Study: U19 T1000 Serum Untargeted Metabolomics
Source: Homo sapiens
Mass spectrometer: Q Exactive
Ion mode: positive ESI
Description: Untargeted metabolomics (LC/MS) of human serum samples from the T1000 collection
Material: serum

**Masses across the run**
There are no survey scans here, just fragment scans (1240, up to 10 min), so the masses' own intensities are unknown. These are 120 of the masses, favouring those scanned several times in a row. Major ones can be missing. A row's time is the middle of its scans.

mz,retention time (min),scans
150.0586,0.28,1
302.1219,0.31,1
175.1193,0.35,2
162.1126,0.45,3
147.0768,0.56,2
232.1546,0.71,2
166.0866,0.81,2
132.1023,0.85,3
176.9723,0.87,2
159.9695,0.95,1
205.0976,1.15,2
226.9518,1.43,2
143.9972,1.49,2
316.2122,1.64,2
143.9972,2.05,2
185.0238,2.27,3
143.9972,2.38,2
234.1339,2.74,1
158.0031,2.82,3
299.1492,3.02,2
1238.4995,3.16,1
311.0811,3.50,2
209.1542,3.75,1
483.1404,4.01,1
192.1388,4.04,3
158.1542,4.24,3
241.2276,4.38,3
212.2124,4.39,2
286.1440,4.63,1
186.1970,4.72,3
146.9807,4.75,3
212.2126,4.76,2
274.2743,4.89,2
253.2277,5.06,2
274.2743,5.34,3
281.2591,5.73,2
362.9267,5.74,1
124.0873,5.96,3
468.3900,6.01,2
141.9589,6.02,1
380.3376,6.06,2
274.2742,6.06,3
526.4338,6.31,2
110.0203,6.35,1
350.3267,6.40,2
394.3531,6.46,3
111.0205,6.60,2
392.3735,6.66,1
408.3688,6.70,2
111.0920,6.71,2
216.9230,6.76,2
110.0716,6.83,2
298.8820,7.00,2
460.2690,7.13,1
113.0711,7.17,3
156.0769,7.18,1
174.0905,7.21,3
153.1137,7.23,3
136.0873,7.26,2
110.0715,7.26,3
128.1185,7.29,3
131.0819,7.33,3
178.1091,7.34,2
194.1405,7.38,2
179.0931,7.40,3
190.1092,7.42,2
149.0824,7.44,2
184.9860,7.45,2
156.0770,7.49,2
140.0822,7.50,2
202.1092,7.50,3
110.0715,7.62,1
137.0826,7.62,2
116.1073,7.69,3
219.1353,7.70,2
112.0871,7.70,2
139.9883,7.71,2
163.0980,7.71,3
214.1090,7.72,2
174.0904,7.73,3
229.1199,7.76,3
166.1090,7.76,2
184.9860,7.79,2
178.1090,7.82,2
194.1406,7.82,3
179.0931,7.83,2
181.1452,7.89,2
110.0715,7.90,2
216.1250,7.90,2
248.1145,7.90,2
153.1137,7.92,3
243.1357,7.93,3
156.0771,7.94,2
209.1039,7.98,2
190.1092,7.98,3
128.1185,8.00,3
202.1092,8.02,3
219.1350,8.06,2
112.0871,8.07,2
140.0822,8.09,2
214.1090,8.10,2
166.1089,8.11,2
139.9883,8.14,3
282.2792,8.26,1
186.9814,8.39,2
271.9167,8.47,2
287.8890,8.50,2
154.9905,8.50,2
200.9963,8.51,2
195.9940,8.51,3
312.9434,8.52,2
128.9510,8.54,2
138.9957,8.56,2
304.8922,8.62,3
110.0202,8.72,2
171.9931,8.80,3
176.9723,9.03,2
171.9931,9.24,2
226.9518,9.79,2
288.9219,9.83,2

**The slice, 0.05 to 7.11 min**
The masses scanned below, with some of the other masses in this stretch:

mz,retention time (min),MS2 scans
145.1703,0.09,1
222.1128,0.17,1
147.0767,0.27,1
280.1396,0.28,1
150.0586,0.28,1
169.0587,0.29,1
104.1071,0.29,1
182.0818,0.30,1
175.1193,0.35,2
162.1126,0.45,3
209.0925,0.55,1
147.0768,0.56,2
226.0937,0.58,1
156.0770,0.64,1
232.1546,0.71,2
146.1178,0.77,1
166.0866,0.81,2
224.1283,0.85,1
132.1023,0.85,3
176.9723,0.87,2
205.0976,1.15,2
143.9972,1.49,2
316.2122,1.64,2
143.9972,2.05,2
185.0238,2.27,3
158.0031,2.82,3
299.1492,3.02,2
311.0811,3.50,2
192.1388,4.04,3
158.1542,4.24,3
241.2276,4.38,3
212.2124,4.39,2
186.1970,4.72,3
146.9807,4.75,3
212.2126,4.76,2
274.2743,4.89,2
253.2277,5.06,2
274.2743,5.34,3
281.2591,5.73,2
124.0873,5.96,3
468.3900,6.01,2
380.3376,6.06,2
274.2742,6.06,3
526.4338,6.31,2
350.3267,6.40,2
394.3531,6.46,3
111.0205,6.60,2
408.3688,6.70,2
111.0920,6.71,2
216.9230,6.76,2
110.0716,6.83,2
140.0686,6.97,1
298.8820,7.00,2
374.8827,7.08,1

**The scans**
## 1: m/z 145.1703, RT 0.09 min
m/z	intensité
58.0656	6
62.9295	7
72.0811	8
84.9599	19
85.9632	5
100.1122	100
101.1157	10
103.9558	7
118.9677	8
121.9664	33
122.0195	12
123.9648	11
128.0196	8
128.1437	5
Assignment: Likely formula C8H20N2 ([M+H]+, ion C8H21N2+). Likely class: Organonitrogen compounds.
Chance of each structure for C8H20N2 [M+H]+:
N,N'-diethylbutane-1,4-diamine, CCNCCCCNCC (0.32)
none of these (0.68)
Annotated peaks:
128.1437: C8H18N+
100.1122: C6H14N+
72.0811: C4H10N+
58.0656: C3H8N+

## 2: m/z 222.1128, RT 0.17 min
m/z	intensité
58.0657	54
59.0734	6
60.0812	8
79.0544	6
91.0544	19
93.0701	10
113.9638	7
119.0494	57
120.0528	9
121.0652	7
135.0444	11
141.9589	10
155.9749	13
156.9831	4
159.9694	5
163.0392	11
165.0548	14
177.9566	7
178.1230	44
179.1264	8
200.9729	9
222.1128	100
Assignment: Ion formula C12H16NO3+; adduct and structure open.
Annotated peaks:
222.1128: C12H16NO3+ (precursor)
178.1230: C11H16NO+
165.0548: C9H9O3+
163.0392: C9H7O3+
135.0444: C8H7O2+
121.0652: C8H9O+
119.0494: C8H7O+
93.0701: C7H9+
91.0544: C7H7+
79.0544: C6H7+
60.0812: C3H10N+
58.0657: C3H8N+

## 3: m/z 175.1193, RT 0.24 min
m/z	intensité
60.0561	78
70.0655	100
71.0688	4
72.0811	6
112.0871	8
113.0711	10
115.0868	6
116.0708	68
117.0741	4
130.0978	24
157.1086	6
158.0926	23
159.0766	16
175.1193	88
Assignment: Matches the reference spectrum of Arginine. Formula C6H14N4O2, ion [M+H]+, structure N=C(N)NCCCC(N)C(=O)O. Compound class: Organic acids and derivatives / Carboxylic acids and derivatives.
Annotated peaks:
175.1193: C6H15N4O2+ (precursor)
158.0926: C6H12N3O2+
157.1086: C6H13N4O+
130.0978: C5H12N3O+
116.0708: C5H10NO2+ (piece *CCCC(N)C(=O)O)
115.0868: C5H11N2O+
113.0711: C5H9N2O+
112.0871: C5H10N3+
72.0811: C4H10N+
70.0655: C4H8N+

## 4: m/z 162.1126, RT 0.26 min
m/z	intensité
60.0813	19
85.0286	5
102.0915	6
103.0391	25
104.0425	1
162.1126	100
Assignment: Ion formula C7H16NO3+; adduct and structure open.
Annotated peaks:
162.1126: C7H16NO3+ (precursor)
103.0391: C4H7O3+
102.0915: C5H12NO+
85.0286: C4H5O2+
60.0813: C3H10N+

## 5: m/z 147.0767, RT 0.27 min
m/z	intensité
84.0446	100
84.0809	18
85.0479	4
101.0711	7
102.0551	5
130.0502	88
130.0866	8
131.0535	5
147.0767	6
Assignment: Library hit: Glutamine; C5H10N2O3; [M+H]+; N=C(O)CCC(N)C(=O)O. Belongs to Carboxylic acids and derivatives.
Annotated peaks:
147.0767: C5H11N2O3+ (precursor)
130.0502: C5H8NO3+
102.0551: C4H8NO2+
101.0711: C4H9N2O+
84.0446: C4H6NO+

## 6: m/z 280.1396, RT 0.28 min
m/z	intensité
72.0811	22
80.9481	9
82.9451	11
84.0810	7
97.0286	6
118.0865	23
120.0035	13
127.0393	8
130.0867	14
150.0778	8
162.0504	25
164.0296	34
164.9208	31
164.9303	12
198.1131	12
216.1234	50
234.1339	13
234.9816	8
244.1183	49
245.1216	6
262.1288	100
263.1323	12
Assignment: Likely formula C11H21NO7 ([M+H]+, ion C11H22NO7+).
Chance of each structure for C11H21NO7 [M+H]+:
N-(1-deoxy-fructopyranos-1-yl)-valine betaine, CC(C)C(NCC1(O)OCC(O)C(O)C1O)C(=O)O (0.16)
N-(1-Deoxy-1-fructosyl)valine, CC(C)C(NCC1(O)OC(CO)C(O)C1O)C(=O)O (0.13)
CC(C)C(NCC(=O)C(O)C(O)C(O)CO)C(=O)O (0.11)
none of these (0.60)
Annotated peaks:
262.1288: C11H20NO6+
244.1183: C11H18NO5+
234.1339: C10H20NO5+
216.1234: C10H18NO4+
198.1131: C10H16NO3+
130.0867: C6H12NO2+
127.0393: C6H7O3+
118.0865: C5H12NO2+
97.0286: C5H5O2+
84.0810: C5H10N+
72.0811: C4H10N+

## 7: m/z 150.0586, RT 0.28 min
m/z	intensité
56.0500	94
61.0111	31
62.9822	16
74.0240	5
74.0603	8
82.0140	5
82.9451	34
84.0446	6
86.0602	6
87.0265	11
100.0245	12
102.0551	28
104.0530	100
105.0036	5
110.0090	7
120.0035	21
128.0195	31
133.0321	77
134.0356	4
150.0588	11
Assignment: Formula C5H11NO2S, ion [M+H]+. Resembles Methionine (CSCCC(N)C(=O)O) but not peak for peak; possibly an isomer.
Annotated peaks:
150.0588: C5H12NO2S+ (precursor)
133.0321: C5H9O2S+
104.0530: C4H10NS+
102.0551: C4H8NO2+
87.0265: C4H7S+
84.0446: C4H6NO+
74.0603: C3H8NO+
74.0240: C2H4NO2+
61.0111: C2H5S+
56.0500: C3H6N+

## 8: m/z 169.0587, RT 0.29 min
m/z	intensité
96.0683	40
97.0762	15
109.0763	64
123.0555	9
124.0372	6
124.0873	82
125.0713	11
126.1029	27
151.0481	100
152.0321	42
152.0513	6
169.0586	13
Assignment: Appears at about the same time as scan 5, and the two masses fit one molecule, C5H10N2O3, as [M+H]+ there and [M+Na]+ here. Glutamine, NC(=O)CCC(N)C(=O)O; C5H10N2O3, [M+Na]+. No standard was run. Likely class: Carboxylic acids and derivatives.
Chance of each structure for C5H10N2O3 [M+Na]+:
Glutamine, NC(=O)CCC(N)C(=O)O (0.94)
none of these (0.06)
Annotated peaks:
169.0586: C5H10N2NaO3+ (precursor)
152.0321: C5H7NNaO3+
151.0481: C5H8N2NaO2+
124.0372: C4H7NNaO2+

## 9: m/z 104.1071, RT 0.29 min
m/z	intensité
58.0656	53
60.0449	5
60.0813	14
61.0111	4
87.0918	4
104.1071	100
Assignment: Choline, C[N+](C)(C)CCO; C5H14NO, [M]+. No standard was run. Likely class: Organonitrogen compounds.
Chance of each structure for C5H14NO [M]+:
Choline, C[N+](C)(C)CCO (0.90)
none of these (0.10)
Annotated peaks:
104.1071: C5H14NO+ (precursor)
60.0813: C3H10N+ protonated trimethylamine
60.0449: C2H6NO+
58.0656: C3H8N+ dimethyliminium

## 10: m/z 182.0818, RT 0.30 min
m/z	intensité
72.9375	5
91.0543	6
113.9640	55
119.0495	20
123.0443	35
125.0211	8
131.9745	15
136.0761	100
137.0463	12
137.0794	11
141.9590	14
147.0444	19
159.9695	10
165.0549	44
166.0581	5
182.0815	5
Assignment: Tyrosine, NC(Cc1ccc(O)cc1)C(=O)O; C9H11NO3, [M+H]+. No standard was run. Likely class: Carboxylic acids and derivatives.
Chance of each structure for C9H11NO3 [M+H]+:
Tyrosine, NC(Cc1ccc(O)cc1)C(=O)O (0.94)
none of these (0.06)
Annotated peaks:
182.0815: C9H12NO3+ (precursor)
165.0549: C9H9O3+
147.0444: C9H7O2+
136.0761: C8H10NO+ tyrosine immonium
123.0443: C7H7O2+
119.0495: C8H7O+
91.0543: C7H7+ benzyl/tropylium

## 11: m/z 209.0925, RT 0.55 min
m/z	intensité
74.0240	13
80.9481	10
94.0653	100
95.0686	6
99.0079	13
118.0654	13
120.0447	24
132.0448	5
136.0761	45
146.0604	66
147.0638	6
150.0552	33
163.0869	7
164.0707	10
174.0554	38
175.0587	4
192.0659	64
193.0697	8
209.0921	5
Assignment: Neutral formula C10H12N2O3 ([M+H]+); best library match Kynurenine, SMILES NC(CC(=O)c1ccccc1N)C(=O)O.
Annotated peaks:
209.0921: C10H13N2O3+ (precursor)
192.0659: C10H10NO3+
174.0554: C10H8NO2+
164.0707: C9H10NO2+
163.0869: C9H11N2O+
150.0552: C8H8NO2+
146.0604: C9H8NO+
136.0761: C8H10NO+ (piece *CC(=O)c1ccccc1N)
132.0448: C8H6NO+
120.0447: C7H6NO+ (piece *C(=O)c1ccccc1N)
118.0654: C8H8N+
99.0079: C4H3O3+
94.0653: C6H8N+ (piece *c1ccccc1N)
74.0240: C2H4NO2+

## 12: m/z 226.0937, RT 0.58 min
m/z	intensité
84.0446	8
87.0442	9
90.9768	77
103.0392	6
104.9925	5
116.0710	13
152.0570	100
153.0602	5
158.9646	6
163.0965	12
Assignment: Likely formula C8H11N5O3 ([M+H]+, ion C8H12N5O3+). Likely class: Imidazopyrimidines.
Chance of each structure for C8H11N5O3 [M+H]+:
Acyclovir, Nc1nc(O)c2ncn(COCCO)c2n1 (0.48)
2-amino-7-(2-hydroxyethoxymethyl)-1H-purin-6-one, Nc1nc2ncn(COCCO)c2c(=O)[nH]1 (0.05)
none of these (0.47)
Annotated peaks:
152.0570: C5H6N5O+
116.0710: C5H10NO2+
103.0392: C4H7O3+
87.0442: C4H7O2+
84.0446: C4H6NO+

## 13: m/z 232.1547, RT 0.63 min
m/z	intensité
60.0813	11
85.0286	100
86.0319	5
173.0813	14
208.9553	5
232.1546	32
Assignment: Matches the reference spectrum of CAR 4:0: C11H21NO4, ion [M+H]+.
Annotated peaks:
232.1546: C11H22NO4+ (precursor)
173.0813: C8H13O4+
85.0286: C4H5O2+
60.0813: C3H10N+

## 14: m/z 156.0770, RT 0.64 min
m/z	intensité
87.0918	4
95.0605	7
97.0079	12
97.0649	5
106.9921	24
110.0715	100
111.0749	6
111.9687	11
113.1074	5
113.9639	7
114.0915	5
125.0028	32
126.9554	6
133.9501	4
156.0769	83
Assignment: histidine, NC(Cc1c[nH]cn1)C(=O)O; C6H9N3O2, [M+H]+. No standard was run. Likely class: Carboxylic acids and derivatives.
Chance of each structure for C6H9N3O2 [M+H]+:
histidine, NC(Cc1c[nH]cn1)C(=O)O (0.92)
none of these (0.08)
Annotated peaks:
156.0769: C6H10N3O2+ (precursor)
110.0715: C5H8N3+ histidine immonium
95.0605: C5H7N2+

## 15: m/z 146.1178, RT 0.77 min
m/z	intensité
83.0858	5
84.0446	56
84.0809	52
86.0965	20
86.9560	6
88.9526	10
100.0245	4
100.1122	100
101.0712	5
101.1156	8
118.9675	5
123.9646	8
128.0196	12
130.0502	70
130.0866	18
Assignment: Ion formula C7H16NO2+; adduct and structure open. Likely class: Carboxylic acids and derivatives.
Annotated peaks:
130.0866: C6H12NO2+
100.1122: C6H14N+
86.0965: C5H12N+
84.0809: C5H10N+
84.0446: C4H6NO+
83.0858: C6H11+

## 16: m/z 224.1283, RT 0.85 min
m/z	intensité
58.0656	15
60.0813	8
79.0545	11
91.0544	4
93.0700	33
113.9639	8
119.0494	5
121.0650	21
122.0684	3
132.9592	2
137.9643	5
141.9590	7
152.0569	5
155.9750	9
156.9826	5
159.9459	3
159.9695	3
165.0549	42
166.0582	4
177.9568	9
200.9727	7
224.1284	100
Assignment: Ion formula C12H18NO3+; adduct and structure open.
Annotated peaks:
224.1284: C12H18NO3+ (precursor)
165.0549: C9H9O3+
121.0650: C8H9O+
119.0494: C8H7O+
93.0700: C7H9+
91.0544: C7H7+
79.0545: C6H7+
60.0813: C3H10N+
58.0656: C3H8N+

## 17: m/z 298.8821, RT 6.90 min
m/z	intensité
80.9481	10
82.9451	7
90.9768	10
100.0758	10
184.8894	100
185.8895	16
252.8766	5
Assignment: Likely inorganic or metal-containing ion.

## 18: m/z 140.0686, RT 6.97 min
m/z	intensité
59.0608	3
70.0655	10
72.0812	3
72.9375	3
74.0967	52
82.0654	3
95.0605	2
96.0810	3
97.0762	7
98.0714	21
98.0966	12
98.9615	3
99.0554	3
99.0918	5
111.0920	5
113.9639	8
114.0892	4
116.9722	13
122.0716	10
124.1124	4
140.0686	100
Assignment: By mass alone: 99.0554 C4H7N2O+, 98.0714 C4H8N3+, 72.0812 C4H10N+, 70.0655 C4H8N+.

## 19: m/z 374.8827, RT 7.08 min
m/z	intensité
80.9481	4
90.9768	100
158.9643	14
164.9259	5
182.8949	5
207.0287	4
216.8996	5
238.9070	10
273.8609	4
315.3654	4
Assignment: Likely inorganic or metal-containing ion.

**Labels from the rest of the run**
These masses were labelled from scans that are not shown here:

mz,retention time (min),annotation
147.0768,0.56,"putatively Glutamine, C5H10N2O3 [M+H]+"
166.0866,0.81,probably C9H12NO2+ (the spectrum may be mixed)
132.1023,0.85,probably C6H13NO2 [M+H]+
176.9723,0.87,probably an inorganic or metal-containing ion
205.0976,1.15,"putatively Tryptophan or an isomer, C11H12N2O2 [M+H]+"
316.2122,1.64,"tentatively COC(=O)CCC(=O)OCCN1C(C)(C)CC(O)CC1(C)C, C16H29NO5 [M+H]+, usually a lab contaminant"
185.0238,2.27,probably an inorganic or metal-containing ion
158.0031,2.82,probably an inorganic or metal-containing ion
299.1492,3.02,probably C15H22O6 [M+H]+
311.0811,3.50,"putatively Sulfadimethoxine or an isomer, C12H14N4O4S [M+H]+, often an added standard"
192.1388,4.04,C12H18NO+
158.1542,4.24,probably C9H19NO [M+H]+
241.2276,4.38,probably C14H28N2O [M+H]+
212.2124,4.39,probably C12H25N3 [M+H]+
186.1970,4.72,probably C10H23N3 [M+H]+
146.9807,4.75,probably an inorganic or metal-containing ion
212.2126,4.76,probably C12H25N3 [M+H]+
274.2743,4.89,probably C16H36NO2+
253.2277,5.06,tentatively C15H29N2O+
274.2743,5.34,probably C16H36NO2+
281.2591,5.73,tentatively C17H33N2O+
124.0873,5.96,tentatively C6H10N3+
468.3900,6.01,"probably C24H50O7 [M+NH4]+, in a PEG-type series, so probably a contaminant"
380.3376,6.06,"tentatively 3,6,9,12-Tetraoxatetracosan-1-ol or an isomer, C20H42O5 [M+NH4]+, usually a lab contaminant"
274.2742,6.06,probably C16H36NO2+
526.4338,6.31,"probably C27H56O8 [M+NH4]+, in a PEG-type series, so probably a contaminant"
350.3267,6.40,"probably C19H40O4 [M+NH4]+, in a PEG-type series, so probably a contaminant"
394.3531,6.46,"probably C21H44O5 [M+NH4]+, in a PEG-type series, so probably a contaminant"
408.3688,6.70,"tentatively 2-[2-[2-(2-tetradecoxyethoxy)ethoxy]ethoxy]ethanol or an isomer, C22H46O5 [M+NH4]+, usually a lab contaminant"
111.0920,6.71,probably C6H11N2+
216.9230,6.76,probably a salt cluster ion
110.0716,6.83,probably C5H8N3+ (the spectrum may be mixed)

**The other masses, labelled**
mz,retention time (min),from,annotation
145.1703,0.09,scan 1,probably C8H20N2 [M+H]+
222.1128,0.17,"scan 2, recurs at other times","C12H16NO3+ (perhaps background, or a peak's tail)"
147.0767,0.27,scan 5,"putatively Glutamine, C5H10N2O3 [M+H]+"
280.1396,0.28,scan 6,probably C11H21NO7 [M+H]+
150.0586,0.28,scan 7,"tentatively Methionine or an isomer, C5H11NO2S [M+H]+"
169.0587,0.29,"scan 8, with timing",probably [M+Na]+ of the molecule that gives 147.0767 (putatively Glutamine)
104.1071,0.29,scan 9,"Choline, C5H14NO [M]+"
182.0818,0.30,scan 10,"Tyrosine, C9H11NO3 [M+H]+"
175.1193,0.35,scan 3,"putatively Arginine, C6H14N4O2 [M+H]+"
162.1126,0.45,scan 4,C7H16NO3+
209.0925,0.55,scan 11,"putatively Kynurenine, C10H12N2O3 [M+H]+"
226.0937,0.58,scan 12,probably C8H11N5O3 [M+H]+
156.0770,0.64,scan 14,"histidine, C6H9N3O2 [M+H]+"
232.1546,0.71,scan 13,"putatively CAR 4:0, C11H21NO4 [M+H]+"
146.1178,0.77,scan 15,C7H16NO2+
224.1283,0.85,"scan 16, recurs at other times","C12H18NO3+ (perhaps background, or a peak's tail)"
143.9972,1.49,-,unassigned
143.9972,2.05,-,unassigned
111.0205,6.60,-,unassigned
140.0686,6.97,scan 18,unassigned
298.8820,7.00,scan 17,probably an inorganic or metal-containing ion
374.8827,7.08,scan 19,probably an inorganic or metal-containing ion

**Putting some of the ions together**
- At 0.27 min, 2 masses probably come from one molecule, putatively Glutamine (C5H10N2O3): 147.0767 [M+H]+ and 169.0587 [M+Na]+.